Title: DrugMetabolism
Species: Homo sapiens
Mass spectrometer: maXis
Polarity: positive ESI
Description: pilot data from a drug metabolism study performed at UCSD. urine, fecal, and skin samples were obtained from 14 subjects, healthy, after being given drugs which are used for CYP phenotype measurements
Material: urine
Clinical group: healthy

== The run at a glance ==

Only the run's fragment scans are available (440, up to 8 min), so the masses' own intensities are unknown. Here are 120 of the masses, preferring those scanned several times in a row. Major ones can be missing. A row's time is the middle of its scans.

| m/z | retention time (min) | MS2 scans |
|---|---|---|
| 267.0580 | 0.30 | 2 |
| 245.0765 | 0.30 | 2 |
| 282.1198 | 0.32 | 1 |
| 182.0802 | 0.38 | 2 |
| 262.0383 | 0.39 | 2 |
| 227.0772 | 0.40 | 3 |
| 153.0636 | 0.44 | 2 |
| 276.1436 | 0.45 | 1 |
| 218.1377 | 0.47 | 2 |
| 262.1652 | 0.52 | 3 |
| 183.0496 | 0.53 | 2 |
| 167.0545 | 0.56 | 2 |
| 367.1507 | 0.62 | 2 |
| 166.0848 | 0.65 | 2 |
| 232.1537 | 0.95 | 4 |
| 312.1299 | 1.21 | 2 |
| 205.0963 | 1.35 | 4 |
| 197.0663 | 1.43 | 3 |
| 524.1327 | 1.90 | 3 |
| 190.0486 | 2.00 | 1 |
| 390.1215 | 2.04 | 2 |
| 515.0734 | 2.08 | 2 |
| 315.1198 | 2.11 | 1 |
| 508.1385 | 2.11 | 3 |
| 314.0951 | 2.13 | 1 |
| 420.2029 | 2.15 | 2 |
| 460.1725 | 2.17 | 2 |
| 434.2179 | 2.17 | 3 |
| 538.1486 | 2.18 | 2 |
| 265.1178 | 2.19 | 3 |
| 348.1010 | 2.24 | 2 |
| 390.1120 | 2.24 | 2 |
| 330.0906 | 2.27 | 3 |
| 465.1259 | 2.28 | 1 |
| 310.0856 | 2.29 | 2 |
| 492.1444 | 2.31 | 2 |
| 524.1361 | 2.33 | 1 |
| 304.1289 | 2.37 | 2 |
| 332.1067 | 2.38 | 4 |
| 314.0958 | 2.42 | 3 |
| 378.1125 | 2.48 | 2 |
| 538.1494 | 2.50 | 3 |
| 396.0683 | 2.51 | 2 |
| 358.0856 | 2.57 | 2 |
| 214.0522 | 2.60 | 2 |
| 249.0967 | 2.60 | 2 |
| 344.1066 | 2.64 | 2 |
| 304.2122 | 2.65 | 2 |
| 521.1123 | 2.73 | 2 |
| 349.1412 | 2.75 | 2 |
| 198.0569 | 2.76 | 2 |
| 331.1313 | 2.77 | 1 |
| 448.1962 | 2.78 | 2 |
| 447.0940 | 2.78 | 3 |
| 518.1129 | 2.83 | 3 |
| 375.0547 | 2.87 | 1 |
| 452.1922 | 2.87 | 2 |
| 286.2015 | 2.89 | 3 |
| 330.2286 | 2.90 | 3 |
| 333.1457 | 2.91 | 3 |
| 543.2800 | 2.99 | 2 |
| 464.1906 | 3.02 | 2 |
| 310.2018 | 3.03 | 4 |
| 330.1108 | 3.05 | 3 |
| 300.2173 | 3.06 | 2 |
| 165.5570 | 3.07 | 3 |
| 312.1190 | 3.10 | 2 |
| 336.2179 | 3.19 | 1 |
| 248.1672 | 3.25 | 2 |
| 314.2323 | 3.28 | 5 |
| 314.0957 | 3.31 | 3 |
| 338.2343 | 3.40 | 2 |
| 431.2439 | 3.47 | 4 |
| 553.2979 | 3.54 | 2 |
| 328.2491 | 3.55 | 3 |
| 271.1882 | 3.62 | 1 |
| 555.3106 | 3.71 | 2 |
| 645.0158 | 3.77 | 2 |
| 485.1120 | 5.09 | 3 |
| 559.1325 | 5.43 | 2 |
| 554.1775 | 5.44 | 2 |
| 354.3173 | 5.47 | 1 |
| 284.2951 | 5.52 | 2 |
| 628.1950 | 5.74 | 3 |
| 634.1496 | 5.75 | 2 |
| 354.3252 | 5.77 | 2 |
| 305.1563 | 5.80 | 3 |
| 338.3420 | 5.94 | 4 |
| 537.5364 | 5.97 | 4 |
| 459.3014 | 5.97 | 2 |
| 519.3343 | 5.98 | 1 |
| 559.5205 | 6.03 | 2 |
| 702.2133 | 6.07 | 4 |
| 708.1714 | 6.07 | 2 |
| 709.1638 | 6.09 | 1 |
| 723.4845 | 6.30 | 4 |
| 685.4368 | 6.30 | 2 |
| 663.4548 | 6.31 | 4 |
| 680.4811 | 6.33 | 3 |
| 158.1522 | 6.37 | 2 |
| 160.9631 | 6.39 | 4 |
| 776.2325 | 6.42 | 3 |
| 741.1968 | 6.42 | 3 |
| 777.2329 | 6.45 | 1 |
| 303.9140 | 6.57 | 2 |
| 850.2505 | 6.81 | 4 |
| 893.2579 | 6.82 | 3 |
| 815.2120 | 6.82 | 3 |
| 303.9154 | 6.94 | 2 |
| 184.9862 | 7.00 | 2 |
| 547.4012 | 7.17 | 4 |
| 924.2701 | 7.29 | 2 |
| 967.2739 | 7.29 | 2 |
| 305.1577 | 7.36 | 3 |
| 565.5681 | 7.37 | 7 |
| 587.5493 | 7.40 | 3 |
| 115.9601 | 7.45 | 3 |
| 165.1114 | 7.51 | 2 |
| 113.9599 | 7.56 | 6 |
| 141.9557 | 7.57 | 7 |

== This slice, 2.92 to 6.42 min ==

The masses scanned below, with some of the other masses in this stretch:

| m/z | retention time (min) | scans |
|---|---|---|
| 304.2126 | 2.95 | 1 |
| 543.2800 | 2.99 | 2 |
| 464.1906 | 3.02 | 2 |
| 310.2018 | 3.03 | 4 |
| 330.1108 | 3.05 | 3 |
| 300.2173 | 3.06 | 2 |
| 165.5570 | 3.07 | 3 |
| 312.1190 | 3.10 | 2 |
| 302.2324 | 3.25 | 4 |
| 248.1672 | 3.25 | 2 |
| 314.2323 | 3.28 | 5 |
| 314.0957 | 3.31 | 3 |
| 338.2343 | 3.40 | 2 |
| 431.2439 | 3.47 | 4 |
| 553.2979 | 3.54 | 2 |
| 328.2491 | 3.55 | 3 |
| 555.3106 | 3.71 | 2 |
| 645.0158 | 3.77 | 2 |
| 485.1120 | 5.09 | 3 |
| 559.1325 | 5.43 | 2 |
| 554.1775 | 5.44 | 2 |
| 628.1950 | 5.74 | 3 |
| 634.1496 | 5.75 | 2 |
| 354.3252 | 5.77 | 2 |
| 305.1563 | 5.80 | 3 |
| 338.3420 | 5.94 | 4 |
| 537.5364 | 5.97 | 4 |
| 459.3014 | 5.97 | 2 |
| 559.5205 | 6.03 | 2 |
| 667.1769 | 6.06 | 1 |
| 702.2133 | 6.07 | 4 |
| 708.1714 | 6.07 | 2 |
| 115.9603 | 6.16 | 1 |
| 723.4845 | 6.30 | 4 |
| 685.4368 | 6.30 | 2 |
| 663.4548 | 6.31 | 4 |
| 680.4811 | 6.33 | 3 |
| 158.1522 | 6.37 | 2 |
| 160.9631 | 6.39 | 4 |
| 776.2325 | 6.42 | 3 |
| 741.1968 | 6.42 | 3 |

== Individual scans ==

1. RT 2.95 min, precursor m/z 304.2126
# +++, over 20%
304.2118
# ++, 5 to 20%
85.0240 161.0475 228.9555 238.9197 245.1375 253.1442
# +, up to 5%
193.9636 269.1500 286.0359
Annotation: Ion formula probably C15H30NO5+. This ion alone may not settle the call.

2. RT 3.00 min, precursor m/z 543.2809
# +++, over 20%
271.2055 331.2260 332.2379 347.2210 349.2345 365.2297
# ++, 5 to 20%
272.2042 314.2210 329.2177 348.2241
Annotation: Ion formula probably C27H43O11+.
Peaks:
- m/z 365.2297 C21H33O5+
- m/z 349.2345 C21H33O4+
- m/z 347.2210 C21H31O4+
- m/z 331.2260 C21H31O3+
- m/z 271.2055 C19H27O+
Structure candidates for C27H42O11 [M+H]+, most likely first:
- Cortolone-3-glucuronide, CC12CC(OC3OC(C(=O)O)C(O)C(O)C3O)CCC1CCC1C2C(=O)CC2(C)C1CCC2(O)C(O)CO 39%
- CC12CCC(OC3OC(C(=O)O)C(O)C(O)C3O)CC1CCC1C2C(=O)CC2(C)C1CCC2(O)C(O)CO 6%
- other 55%

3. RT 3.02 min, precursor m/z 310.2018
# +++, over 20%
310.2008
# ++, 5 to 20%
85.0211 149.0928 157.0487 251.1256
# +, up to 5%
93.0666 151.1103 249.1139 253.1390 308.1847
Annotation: The ion is C17H28NO4+. This scan alone may not settle the call.

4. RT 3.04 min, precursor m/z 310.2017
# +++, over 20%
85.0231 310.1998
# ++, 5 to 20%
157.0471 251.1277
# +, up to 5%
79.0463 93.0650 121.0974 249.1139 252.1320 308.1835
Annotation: The ion is C17H28NO4+.

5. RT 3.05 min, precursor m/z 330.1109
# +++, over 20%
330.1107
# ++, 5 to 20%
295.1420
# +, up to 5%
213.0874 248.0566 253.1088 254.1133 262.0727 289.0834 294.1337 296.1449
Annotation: Ion formula probably C16H17ClN5O+.
Peaks:
- m/z 330.1107 precursor
- m/z 294.1337 C16H16N5O+
- m/z 289.0834 C14H14ClN4O+
- m/z 262.0727 C13H13ClN3O+
- m/z 253.1088 C14H13N4O+
- m/z 248.0566 C12H11ClN3O+

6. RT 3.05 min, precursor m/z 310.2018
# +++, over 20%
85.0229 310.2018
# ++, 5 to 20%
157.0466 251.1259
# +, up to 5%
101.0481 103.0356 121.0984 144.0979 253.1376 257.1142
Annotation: The ion is C17H28NO4+.

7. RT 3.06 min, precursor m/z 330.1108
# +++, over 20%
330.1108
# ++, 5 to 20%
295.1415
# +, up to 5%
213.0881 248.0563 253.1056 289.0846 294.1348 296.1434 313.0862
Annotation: Ion formula probably C16H17ClN5O+.
Peaks:
- m/z 330.1108 precursor
- m/z 313.0862 C16H14ClN4O+
- m/z 294.1348 C16H16N5O+
- m/z 289.0846 C14H14ClN4O+
- m/z 253.1056 C14H13N4O+
- m/z 248.0563 C12H11ClN3O+

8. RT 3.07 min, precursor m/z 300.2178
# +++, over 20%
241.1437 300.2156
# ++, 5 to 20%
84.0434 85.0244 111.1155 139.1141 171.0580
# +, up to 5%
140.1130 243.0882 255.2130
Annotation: Ion formula probably C16H30NO4+. This scan alone may not settle the call.

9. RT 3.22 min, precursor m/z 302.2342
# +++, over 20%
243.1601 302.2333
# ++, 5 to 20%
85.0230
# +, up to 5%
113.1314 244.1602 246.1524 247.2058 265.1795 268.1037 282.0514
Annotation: The ion is C16H32NO4+. This scan alone may not settle the call.
Peaks:
- m/z 302.2333 precursor
- m/z 243.1601 C13H23O4+
- m/z 113.1314 C8H17+

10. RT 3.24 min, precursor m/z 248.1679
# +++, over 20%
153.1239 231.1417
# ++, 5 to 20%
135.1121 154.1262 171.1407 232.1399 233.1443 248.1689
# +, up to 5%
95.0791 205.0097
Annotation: Ion formula probably C12H26NO2S+. This ion alone may not settle the call.
Peaks:
- m/z 248.1689 precursor
- m/z 231.1417 C12H23O2S+

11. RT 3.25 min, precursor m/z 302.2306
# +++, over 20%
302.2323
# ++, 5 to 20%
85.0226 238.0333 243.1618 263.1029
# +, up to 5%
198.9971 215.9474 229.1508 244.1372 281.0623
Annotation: The ion is C16H32NO4+. This scan alone may not settle the call.

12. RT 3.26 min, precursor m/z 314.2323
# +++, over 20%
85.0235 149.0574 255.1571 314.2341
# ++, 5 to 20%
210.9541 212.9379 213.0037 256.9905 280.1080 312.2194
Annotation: The ion is C17H32NO4+. Class: Fatty Acyls. This scan alone may not settle the call.
Peaks:
- m/z 314.2341 precursor
- m/z 255.1571 C14H23O4+
- m/z 149.0574 C9H9O2+

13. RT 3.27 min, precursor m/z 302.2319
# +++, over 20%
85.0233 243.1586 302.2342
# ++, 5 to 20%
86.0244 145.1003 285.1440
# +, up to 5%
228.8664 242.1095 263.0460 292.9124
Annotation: The ion is C16H32NO4+. This scan alone may not settle the call.

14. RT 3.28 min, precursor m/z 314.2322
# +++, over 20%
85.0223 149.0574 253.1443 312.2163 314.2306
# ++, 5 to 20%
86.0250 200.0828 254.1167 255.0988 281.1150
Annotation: The ion is C17H32NO4+. Class: Fatty Acyls. This scan alone may not settle the call.
Peaks:
- m/z 314.2306 precursor
- m/z 149.0574 C9H9O2+

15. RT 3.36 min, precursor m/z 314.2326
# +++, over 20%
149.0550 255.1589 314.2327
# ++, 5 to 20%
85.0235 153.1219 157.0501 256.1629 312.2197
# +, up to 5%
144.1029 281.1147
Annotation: Ion formula probably C17H32NO4+.

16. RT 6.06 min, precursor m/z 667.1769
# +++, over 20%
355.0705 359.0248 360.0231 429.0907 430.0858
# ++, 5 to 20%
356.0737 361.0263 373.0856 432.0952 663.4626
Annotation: Likely siloxane background ion. This scan alone may not settle the call.

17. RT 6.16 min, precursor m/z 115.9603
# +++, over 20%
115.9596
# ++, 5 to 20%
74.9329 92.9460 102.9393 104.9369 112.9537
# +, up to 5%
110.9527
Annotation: Likely inorganic or metal-containing ion.

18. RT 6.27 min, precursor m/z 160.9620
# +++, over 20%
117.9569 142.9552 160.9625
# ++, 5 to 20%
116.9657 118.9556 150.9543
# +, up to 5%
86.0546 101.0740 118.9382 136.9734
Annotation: Likely inorganic or metal-containing ion. This scan alone may not settle the call.

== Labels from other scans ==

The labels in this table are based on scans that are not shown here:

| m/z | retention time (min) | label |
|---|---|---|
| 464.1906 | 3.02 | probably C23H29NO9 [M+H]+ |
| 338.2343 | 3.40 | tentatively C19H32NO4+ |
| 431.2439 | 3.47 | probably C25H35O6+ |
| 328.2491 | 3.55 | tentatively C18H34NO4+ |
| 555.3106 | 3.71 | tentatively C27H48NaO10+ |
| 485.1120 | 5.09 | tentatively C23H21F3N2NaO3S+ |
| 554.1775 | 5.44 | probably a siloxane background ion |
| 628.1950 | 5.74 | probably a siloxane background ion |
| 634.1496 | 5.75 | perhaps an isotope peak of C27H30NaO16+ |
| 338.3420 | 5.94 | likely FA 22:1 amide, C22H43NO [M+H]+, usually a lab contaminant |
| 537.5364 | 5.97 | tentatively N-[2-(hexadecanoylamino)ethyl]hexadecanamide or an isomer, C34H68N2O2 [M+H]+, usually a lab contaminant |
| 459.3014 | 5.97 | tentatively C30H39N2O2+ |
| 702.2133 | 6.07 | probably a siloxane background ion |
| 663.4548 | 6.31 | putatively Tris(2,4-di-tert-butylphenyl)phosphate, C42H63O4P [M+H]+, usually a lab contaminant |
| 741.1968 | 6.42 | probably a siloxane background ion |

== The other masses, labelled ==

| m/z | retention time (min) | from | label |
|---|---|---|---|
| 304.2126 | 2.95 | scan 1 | tentatively C15H30NO5+ |
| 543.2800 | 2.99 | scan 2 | tentatively C27H43O11+ |
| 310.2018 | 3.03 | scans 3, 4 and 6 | probably C17H28NO4+ |
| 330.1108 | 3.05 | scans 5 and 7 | tentatively C16H17ClN5O+ |
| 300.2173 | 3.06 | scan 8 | tentatively C16H30NO4+ |
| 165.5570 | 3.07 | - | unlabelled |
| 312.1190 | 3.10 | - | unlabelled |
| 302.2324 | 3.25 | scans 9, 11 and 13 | probably C16H32NO4+ |
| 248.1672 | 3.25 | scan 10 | tentatively C12H26NO2S+ |
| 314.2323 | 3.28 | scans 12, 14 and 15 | probably C17H32NO4+ |
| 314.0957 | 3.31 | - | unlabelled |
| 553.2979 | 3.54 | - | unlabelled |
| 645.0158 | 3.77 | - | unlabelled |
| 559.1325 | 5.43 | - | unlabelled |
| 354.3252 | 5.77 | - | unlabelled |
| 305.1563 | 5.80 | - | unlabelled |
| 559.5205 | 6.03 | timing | probably [M+Na]+ of the molecule that gives 537.5364 (tentatively N-[2-(hexadecanoylamino)ethyl]hexadecanamide or an isomer), usually a lab contaminant |
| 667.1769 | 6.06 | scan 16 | probably a siloxane background ion |
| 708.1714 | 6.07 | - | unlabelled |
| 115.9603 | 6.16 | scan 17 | probably an inorganic or metal-containing ion |
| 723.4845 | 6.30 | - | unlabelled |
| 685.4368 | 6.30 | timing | probably [M+Na]+ of the molecule that gives 663.4548 (putatively Tris(2,4-di-tert-butylphenyl)phosphate), usually a lab contaminant |
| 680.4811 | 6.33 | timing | probably [M+NH4]+ of the molecule that gives 663.4548 (putatively Tris(2,4-di-tert-butylphenyl)phosphate), usually a lab contaminant |
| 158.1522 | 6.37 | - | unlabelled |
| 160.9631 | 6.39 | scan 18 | probably an inorganic or metal-containing ion |
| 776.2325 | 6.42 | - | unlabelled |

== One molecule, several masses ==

- At 5.97 min, 2 masses probably come from one molecule, tentatively N-[2-(hexadecanoylamino)ethyl]hexadecanamide or an isomer (C34H68N2O2), usually a lab contaminant: 537.5364 [M+H]+ and 559.5205 [M+Na]+.
- At 6.31 min, 3 masses probably come from one molecule, putatively Tris(2,4-di-tert-butylphenyl)phosphate (C42H63O4P), usually a lab contaminant: 663.4548 [M+H]+, 685.4368 [M+Na]+ and 680.4811 [M+NH4]+.